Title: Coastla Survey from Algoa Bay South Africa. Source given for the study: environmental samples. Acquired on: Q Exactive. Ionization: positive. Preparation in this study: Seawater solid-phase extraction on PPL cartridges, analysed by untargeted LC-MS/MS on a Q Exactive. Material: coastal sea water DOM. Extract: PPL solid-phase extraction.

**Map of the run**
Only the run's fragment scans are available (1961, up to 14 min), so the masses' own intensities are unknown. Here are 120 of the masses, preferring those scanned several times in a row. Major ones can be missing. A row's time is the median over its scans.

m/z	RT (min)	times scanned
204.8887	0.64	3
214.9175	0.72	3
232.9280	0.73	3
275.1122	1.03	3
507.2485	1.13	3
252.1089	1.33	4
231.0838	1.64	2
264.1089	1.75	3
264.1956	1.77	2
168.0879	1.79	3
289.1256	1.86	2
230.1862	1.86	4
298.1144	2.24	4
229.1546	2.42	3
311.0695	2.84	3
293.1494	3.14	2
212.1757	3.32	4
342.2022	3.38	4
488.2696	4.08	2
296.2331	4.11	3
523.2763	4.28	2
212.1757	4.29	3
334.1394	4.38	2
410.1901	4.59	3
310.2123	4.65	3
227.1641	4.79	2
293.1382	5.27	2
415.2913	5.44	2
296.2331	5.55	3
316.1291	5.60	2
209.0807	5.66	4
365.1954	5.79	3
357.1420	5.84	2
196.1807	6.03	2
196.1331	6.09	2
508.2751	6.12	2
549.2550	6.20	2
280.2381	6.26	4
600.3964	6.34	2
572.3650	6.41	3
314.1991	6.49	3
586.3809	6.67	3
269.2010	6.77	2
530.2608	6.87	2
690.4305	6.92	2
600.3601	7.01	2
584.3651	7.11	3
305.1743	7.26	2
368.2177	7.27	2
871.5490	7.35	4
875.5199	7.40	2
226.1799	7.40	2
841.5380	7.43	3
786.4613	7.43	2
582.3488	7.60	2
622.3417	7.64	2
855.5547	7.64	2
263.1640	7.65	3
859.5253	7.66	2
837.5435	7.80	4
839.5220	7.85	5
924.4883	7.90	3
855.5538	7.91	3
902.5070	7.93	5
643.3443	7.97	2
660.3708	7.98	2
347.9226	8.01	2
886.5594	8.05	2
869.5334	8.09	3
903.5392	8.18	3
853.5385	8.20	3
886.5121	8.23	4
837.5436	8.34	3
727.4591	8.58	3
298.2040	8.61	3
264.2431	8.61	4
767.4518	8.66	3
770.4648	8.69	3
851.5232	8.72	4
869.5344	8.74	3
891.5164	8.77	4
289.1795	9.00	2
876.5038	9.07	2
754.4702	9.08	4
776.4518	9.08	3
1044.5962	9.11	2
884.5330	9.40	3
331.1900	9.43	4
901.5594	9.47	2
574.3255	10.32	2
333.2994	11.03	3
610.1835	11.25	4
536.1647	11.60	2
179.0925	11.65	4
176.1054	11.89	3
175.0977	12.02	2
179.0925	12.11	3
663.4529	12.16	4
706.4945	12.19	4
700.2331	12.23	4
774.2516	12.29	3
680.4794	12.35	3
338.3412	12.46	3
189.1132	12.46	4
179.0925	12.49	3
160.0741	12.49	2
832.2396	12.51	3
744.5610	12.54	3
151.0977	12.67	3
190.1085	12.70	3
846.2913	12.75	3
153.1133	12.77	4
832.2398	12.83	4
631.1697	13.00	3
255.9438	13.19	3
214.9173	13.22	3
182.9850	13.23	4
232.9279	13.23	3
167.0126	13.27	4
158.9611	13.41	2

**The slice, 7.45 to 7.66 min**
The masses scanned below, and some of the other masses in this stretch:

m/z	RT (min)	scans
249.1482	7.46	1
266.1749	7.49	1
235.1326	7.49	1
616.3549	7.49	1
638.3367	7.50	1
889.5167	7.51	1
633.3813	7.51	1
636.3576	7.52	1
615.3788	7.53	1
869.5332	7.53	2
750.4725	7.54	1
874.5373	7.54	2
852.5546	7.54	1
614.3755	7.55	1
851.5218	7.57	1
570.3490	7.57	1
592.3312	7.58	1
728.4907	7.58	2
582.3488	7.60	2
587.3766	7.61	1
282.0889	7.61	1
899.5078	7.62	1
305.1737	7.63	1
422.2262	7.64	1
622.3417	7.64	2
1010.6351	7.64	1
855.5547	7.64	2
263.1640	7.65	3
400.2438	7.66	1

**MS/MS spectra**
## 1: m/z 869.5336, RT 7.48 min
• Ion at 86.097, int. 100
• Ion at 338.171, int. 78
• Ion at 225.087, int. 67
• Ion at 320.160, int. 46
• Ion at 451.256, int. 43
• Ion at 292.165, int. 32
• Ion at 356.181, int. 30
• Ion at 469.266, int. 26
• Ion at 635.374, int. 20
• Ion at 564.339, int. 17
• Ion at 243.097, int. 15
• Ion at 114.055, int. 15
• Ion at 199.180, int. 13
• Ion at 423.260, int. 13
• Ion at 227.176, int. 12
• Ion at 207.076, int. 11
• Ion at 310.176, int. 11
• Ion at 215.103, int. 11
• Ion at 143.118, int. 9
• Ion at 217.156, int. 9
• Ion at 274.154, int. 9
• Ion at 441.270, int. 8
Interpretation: Small ions: 143.118 C7H15N2O+, 114.055 C5H8NO2+, 86.097 C5H12N+. Commonly read as 86.097 (leucine or isoleucine immonium), though other structures fit. Formula: undetermined. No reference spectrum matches.

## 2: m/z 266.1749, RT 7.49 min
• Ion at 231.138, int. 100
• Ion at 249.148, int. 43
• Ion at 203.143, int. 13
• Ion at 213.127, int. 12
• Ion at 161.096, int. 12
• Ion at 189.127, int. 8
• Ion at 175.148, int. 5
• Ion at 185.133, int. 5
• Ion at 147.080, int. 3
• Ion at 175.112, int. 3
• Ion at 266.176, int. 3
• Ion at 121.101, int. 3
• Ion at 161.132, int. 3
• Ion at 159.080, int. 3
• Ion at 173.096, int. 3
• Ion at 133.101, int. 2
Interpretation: Composition C15H24NO3+; not identified further. (p = 1.00).
Peak formulas, by exact mass: 266.176 C15H24NO3+ precursor | 249.148 C15H21O3+ | 231.138 C15H19O2+ | 213.127 C15H17O+ | 203.143 C14H19O+ | 189.127 C13H17O+ | 185.133 C14H17+ | 175.148 C13H19+ | 161.096 C11H13O+

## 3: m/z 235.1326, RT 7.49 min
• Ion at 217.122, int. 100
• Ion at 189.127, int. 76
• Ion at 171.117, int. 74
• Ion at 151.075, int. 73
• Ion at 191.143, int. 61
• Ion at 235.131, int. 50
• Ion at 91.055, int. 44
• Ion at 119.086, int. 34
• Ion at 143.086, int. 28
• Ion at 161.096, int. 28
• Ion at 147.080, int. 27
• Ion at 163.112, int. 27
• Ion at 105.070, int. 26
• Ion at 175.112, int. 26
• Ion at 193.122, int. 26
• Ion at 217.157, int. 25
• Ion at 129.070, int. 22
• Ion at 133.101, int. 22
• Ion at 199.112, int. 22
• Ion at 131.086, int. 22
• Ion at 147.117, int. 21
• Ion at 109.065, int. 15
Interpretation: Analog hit: artemisinin | CC1CCC2C(C)C(=O)OC3OC4(C)CCC1C32OO4 | [M+H-H2O]+ | delta -30.0106 | -CH2O. Ion formula C14H19O3+. The formula is firmer than the structure.
Peak formulas, by exact mass: 235.131 C14H19O3+ precursor | 217.122 C14H17O2+ | 199.112 C14H15O+ | 191.143 C13H19O+ | 189.127 C13H17O+ | 175.112 C12H15O+ | 171.117 C13H15+ | 163.112 C11H15O+ | 161.096 C11H13O+ | 151.075 C9H11O2+ | 147.117 C11H15+ | 147.080 C10H11O+ | 143.086 C11H11+ | 133.101 C10H13+ | 131.086 C10H11+ | 129.070 C10H9+ | 119.086 C9H11+ | 109.065 C7H9O+ | 105.070 C8H9+ | 91.055 C7H7+

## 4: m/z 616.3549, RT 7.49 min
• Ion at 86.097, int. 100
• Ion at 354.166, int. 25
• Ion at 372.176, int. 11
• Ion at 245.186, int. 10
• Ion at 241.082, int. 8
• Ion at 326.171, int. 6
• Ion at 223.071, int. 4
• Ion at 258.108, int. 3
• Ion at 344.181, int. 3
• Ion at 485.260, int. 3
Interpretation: Small ions: 86.097 C5H12N+. Commonly read as 86.097 (leucine or isoleucine immonium), though other structures fit. Formula: undetermined. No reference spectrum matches.

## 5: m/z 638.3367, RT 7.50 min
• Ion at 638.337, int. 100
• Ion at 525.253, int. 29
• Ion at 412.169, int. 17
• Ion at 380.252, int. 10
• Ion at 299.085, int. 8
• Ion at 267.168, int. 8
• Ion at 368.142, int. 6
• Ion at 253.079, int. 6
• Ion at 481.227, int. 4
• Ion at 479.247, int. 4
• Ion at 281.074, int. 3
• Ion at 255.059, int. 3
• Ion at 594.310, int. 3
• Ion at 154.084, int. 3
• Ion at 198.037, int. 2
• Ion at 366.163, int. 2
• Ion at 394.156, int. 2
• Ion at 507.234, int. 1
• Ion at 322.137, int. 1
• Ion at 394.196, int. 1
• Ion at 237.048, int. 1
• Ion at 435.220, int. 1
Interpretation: Ion formula probably C28H49N5NaO10+. This ion alone may not settle the call. (p = 0.90).
Peak formulas, by exact mass: 638.337 C28H49N5NaO10+ precursor | 525.253 C22H38N4NaO9+ | 481.227 C20H34N4NaO8+ | 281.074 C7H13N4O8+ | 154.084 C6H13NNaO2+

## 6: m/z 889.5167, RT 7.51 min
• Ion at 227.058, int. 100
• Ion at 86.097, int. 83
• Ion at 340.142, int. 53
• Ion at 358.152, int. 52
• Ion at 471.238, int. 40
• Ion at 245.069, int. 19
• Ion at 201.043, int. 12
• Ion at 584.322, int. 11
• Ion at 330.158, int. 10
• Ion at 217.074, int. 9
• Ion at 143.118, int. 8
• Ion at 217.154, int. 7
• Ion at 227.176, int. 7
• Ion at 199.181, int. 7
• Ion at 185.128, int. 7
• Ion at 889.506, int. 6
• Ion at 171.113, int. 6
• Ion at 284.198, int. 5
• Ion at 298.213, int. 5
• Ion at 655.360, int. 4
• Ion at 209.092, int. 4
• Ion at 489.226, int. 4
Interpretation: Small ions: 171.113 C8H15N2O2+, 143.118 C7H15N2O+, 86.097 C5H12N+. Commonly read as 86.097 (leucine or isoleucine immonium), though other structures fit. Formula: undetermined. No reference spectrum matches.

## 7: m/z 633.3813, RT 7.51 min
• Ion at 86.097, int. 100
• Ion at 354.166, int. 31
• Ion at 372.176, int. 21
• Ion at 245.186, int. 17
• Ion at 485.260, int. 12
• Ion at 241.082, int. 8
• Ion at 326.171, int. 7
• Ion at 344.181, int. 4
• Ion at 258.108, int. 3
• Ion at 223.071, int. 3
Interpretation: Small ions: 86.097 C5H12N+. Commonly read as 86.097 (leucine or isoleucine immonium), though other structures fit. Formula: undetermined. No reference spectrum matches.

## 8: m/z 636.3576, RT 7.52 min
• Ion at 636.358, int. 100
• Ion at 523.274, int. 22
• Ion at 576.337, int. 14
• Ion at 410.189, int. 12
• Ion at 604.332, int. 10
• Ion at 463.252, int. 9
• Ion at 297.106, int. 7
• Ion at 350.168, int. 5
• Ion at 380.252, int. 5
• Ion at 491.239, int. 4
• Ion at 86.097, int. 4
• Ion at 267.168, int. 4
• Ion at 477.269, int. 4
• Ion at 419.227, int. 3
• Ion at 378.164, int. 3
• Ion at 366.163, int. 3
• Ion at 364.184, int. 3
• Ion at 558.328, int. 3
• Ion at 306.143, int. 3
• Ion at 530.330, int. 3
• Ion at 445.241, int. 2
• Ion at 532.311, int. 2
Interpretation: Ion formula probably C29H51N5NaO9+. (p = 0.81).
Peak formulas, by exact mass: 636.358 C29H51N5NaO9+ precursor | 604.332 C28H47N5NaO8+ | 576.337 C27H47N5NaO7+ | 558.328 C27H45N5NaO6+ | 532.311 C25H43N5NaO6+ | 530.330 C25H49NNaO9+ | 523.274 C23H40N4NaO8+ | 491.239 C23H36N2NaO8+ | 477.269 C22H38N4NaO6+ | 445.241 C20H38NaO9+ | 410.189 C14H28N5O9+ | 86.097 C5H12N+

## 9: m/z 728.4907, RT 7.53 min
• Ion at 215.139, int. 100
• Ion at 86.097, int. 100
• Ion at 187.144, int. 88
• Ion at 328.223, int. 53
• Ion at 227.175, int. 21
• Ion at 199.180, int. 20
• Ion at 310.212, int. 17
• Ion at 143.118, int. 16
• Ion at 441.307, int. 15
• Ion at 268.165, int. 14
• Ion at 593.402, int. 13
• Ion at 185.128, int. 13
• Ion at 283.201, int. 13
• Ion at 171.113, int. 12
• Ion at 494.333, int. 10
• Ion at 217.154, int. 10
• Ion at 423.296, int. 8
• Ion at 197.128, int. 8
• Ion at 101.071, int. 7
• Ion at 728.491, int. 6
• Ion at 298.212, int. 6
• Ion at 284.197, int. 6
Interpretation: Likely formula C35H65N7O9 ([M+H]+, ion C35H66N7O9+). (p = 0.99). Likely class: Carboxylic acids and derivatives.
Peak formulas, by exact mass: 728.491 C35H66N7O9+ precursor | 593.402 C30H53N6O6+ | 283.201 C15H27N2O3+ | 268.165 C13H22N3O3+ | 227.175 C12H23N2O2+ | 217.154 C10H21N2O3+ | 215.139 C10H19N2O3+ | 199.180 C11H23N2O+ | 197.128 C10H17N2O2+ | 187.144 C9H19N2O2+ | 185.128 C9H17N2O2+ | 171.113 C8H15N2O2+ | 143.118 C7H15N2O+ | 101.071 C4H9N2O+ | 86.097 C5H12N+

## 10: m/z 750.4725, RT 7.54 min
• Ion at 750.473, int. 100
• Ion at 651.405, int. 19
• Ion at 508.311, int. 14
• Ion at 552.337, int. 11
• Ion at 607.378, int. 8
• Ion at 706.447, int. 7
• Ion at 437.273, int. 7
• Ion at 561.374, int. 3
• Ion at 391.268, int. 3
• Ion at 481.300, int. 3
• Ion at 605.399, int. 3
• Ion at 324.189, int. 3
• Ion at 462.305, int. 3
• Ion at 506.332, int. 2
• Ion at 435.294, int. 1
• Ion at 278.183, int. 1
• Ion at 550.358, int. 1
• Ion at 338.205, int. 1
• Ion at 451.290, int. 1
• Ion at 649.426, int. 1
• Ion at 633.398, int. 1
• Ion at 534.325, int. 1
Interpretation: Appears at about the same time as scan 9, and together they fit one molecule, C35H65N7O9, as [M+H]+ there and [M+Na]+ here. That would make the ion C35H65N7NaO9+.
Peak formulas, by exact mass: 750.473 C35H65N7NaO9+ precursor | 706.447 C33H61N7NaO8+ | 651.405 C30H56N6NaO8+ | 649.426 C31H58N6NaO7+ | 607.378 C28H52N6NaO7+ | 324.189 C11H26N5O6+ | 278.183 C10H24N5O4+

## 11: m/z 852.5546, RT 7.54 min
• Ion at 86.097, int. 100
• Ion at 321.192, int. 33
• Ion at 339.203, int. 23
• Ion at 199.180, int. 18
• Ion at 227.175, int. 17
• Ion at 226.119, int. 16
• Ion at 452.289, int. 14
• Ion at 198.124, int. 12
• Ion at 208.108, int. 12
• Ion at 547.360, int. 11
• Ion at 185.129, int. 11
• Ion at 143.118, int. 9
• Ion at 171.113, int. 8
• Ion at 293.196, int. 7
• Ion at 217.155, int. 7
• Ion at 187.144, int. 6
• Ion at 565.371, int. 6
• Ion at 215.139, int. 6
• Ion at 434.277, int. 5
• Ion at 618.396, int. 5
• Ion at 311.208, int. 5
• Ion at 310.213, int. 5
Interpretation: Small ions: 171.113 C8H15N2O2+, 143.118 C7H15N2O+, 86.097 C5H12N+. Commonly read as 86.097 (leucine or isoleucine immonium), though other structures fit. Formula: undetermined. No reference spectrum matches.

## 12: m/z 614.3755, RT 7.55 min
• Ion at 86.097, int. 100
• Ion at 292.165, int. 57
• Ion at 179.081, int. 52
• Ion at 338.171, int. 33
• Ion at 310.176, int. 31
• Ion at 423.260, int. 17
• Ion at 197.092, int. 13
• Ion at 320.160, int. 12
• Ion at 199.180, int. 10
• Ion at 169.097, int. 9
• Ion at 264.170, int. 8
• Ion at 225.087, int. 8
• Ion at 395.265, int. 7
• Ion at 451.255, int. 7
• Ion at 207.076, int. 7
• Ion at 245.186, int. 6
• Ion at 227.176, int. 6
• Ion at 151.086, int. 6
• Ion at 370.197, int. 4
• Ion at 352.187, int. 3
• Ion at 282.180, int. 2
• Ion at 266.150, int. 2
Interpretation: Ion formula probably C29H52N5O9+. This ion alone may not settle the call. (p = 0.79).
Peak formulas, by exact mass: 451.255 C22H35N4O6+ | 338.171 C16H24N3O5+ | 320.160 C16H22N3O4+ | 310.176 C15H24N3O4+ | 292.165 C15H22N3O3+ | 264.170 C14H22N3O2+ | 245.186 C12H25N2O3+ | 227.176 C12H23N2O2+ | 225.087 C10H13N2O4+ | 207.076 C10H11N2O3+ | 199.180 C11H23N2O+ | 197.092 C9H13N2O3+ | 179.081 C9H11N2O2+ | 169.097 C8H13N2O2+ | 151.086 C8H11N2O+ | 86.097 C5H12N+

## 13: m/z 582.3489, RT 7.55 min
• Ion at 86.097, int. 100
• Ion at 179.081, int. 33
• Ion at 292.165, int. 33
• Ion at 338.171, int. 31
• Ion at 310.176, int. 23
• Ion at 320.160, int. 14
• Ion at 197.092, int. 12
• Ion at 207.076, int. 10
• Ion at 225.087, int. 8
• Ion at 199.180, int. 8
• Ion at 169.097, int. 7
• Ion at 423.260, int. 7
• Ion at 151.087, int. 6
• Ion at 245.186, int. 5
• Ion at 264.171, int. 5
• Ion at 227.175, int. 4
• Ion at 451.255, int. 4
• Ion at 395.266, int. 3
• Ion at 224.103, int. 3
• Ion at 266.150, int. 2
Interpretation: Small ions: 169.097 C8H13N2O2+, 151.087 C8H11N2O+, 86.097 C5H12N+. Commonly read as 86.097 (leucine or isoleucine immonium), though other structures fit. Formula candidates: C28H48N5O8+ 0.20. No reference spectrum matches.

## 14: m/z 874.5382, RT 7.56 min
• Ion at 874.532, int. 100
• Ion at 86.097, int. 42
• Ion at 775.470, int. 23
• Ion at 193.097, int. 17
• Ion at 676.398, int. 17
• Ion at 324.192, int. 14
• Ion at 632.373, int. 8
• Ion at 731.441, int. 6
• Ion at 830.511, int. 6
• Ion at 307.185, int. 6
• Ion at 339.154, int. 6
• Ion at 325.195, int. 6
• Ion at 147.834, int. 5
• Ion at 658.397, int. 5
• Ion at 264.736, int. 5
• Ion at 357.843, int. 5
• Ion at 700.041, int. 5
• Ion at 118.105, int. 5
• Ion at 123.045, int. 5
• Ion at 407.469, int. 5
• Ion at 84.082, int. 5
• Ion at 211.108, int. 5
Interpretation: Small ions: 86.097 C5H12N+, 84.082 C5H10N+. Commonly read as 86.097 (leucine or isoleucine immonium), though other structures fit. Formula: undetermined. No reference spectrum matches.

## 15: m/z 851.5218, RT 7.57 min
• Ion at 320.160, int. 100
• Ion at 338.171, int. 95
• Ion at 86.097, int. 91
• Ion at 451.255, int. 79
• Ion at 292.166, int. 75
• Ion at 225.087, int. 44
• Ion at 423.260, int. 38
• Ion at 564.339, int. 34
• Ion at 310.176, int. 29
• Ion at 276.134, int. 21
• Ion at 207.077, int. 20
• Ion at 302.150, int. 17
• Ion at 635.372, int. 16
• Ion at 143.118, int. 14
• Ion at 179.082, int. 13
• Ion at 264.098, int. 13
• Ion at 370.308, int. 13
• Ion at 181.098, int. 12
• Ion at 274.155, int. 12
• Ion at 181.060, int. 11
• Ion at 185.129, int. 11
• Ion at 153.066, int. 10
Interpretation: Small ions: 153.066 C7H9N2O2+, 143.118 C7H15N2O+, 86.097 C5H12N+. Commonly read as 86.097 (leucine or isoleucine immonium), though other structures fit. Formula: undetermined. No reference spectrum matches.

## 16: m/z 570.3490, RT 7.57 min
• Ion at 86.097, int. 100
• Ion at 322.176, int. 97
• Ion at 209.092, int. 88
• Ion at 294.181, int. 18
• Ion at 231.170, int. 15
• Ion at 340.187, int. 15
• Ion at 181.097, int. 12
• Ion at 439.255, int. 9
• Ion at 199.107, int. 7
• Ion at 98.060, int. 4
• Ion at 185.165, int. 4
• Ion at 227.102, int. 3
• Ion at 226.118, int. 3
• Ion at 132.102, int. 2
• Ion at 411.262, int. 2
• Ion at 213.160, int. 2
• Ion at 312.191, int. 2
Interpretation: Likely formula C27H47N5O8 ([M+H]+, ion C27H48N5O8+). (p = 0.75). Likely class: Carboxylic acids and derivatives.
Peak formulas, by exact mass: 439.255 C21H35N4O6+ | 340.187 C16H26N3O5+ | 322.176 C16H24N3O4+ | 294.181 C15H24N3O3+ | 231.170 C11H23N2O3+ | 209.092 C10H13N2O3+ | 199.107 C9H15N2O3+ | 185.165 C10H21N2O+ | 181.097 C9H13N2O2+ | 98.060 C5H8NO+ | 86.097 C5H12N+

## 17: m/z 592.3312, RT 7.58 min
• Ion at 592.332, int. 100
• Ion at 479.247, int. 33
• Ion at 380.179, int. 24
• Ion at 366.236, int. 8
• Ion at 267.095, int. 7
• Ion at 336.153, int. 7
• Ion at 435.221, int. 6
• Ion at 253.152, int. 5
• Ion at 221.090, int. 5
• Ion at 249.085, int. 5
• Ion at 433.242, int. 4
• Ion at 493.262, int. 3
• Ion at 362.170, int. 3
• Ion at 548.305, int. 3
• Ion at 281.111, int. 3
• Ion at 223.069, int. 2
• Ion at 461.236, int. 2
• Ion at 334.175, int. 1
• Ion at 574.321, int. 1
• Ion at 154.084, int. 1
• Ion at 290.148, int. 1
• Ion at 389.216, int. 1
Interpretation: Appears at about the same time as scan 16, and together they fit one molecule, C27H47N5O8, as [M+H]+ there and [M+Na]+ here. The ion is then C27H47N5NaO8+.
Peak formulas, by exact mass: 592.332 C27H47N5NaO8+ precursor | 479.247 C21H36N4NaO7+ | 435.221 C19H32N4NaO6+ | 433.242 C20H34N4NaO5+ | 362.170 C16H25N3NaO5+ | 334.175 C15H25N3NaO4+ | 253.152 C8H21N4O5+ | 249.085 C10H14N2NaO4+ | 221.090 C9H14N2NaO3+

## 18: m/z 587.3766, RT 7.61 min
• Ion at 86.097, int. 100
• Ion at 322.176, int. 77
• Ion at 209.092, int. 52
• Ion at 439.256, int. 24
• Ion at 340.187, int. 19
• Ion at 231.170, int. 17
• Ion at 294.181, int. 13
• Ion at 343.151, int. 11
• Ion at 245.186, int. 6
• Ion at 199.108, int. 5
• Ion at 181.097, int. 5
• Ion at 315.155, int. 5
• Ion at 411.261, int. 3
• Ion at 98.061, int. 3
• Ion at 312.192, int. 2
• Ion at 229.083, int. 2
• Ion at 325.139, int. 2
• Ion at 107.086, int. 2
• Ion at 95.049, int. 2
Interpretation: Elutes with scan 16, and the two masses fit one molecule, C27H47N5O8, as [M+H]+ there and [M+NH4]+ here. So this ion is probably C27H51N6O8+.
Peak formulas, by exact mass: 439.256 C21H35N4O6+ | 343.151 C15H23N2O7+ | 340.187 C16H26N3O5+ | 322.176 C16H24N3O4+ | 315.155 C14H23N2O6+ | 231.170 C11H23N2O3+ | 209.092 C10H13N2O3+ | 199.108 C9H15N2O3+ | 181.097 C9H13N2O2+ | 86.097 C5H12N+

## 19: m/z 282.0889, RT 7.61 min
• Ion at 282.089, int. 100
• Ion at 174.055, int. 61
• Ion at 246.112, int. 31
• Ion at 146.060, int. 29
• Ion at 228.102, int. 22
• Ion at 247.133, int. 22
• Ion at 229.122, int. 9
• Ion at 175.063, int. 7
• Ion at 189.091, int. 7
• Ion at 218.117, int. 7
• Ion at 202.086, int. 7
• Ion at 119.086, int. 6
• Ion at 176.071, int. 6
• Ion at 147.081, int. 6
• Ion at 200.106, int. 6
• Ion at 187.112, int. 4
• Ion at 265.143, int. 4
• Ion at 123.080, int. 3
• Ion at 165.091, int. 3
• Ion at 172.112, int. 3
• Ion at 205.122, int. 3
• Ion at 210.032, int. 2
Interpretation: Likely formula C14H16ClNO3 ([M+H]+, ion C14H17ClNO3+). (p = 0.80).
Peak formulas, by exact mass: 282.089 C14H17ClNO3+ precursor | 246.112 C14H16NO3+ | 228.102 C14H14NO2+ | 218.117 C13H16NO2+ | 205.122 C13H17O2+ | 202.086 C12H12NO2+ | 200.106 C13H14NO+ | 189.091 C12H13O2+ | 187.112 C13H15O+ | 176.071 C10H10NO2+ | 175.063 C10H9NO2+• | 174.055 C10H8NO2+ | 172.112 C12H14N+ | 165.091 C10H13O2+ | 147.081 C10H11O+ | 146.060 C9H8NO+ | 123.080 C8H11O+ | 119.086 C9H11+

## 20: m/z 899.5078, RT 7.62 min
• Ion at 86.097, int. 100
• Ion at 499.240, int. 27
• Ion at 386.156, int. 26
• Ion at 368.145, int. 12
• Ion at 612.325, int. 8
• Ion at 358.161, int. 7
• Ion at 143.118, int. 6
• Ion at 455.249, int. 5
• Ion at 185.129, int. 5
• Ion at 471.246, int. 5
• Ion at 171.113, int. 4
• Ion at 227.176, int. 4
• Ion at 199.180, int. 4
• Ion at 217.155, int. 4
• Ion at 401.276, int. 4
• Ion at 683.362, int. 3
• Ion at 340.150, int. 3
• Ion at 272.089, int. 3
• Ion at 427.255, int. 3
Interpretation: Small ions: 143.118 C7H15N2O+, 86.097 C5H12N+. Commonly read as 86.097 (leucine or isoleucine immonium), though other structures fit. Formula: undetermined. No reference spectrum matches.

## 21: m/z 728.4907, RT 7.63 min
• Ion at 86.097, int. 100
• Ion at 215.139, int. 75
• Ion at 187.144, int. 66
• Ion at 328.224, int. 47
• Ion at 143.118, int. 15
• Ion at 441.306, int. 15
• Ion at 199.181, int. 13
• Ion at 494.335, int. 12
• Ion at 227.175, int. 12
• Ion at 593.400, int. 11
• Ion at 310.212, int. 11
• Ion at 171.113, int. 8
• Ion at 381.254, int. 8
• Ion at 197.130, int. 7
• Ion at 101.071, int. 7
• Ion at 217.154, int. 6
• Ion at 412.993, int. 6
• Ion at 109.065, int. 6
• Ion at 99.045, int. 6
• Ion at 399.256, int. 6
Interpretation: Likely formula C35H65N7O9 ([M+H]+, ion C35H66N7O9+). (p = 0.98). Likely class: Carboxylic acids and derivatives.
Peak formulas, by exact mass: 381.254 C24H33N2O2+ | 328.224 C16H30N3O4+ | 310.212 C14H26N6O2+• | 227.175 C12H23N2O2+ | 215.139 C10H19N2O3+ | 199.181 C11H23N2O+ | 197.130 C10H17N2O2+ | 187.144 C9H19N2O2+ | 171.113 C8H15N2O2+ | 143.118 C7H15N2O+ | 109.065 C7H9O+ | 101.071 C4H9N2O+ | 99.045 C5H7O2+ | 86.097 C5H12N+

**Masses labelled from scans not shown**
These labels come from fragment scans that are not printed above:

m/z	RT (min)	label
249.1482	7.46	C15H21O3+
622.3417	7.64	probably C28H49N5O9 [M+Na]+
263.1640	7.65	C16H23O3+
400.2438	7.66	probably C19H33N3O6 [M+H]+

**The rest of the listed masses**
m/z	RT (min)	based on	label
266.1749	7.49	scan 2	C15H24NO3+
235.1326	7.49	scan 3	C14H19O3+
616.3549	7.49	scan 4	unknown
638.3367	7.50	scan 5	tentatively C28H49N5NaO10+
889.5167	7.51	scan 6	unknown
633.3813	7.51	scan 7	unknown
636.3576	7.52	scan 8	tentatively C29H51N5NaO9+
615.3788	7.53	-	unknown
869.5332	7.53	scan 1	unknown
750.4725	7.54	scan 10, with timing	probably [M+Na]+ of the molecule that gives 728.4907 (C35H65N7O9)
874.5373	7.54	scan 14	unknown
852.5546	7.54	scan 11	unknown
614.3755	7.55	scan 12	tentatively C29H52N5O9+
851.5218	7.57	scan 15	unknown
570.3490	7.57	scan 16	probably C27H47N5O8 [M+H]+
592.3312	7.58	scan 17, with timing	probably [M+Na]+ of the molecule that gives 570.3490 (C27H47N5O8)
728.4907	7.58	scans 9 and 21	probably C35H65N7O9 [M+H]+
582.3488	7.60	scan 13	unknown
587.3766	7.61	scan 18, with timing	probably [M+NH4]+ of the molecule that gives 570.3490 (C27H47N5O8)
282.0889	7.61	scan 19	probably C14H16ClNO3 [M+H]+
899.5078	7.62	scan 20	unknown
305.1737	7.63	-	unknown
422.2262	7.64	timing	probably [M+Na]+ of the molecule that gives 400.2438 (C19H33N3O6)
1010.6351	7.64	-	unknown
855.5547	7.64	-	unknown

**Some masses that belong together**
- At 7.57 min, 3 masses probably come from one molecule, C27H47N5O8: 570.3490 [M+H]+, 592.3312 [M+Na]+ and 587.3766 [M+NH4]+.
- At 7.58 min, 2 masses probably come from one molecule, C35H65N7O9: 728.4907 [M+H]+ and 750.4725 [M+Na]+.
- At 7.66 min, 2 masses probably come from one molecule, C19H33N3O6: 400.2438 [M+H]+ and 422.2262 [M+Na]+.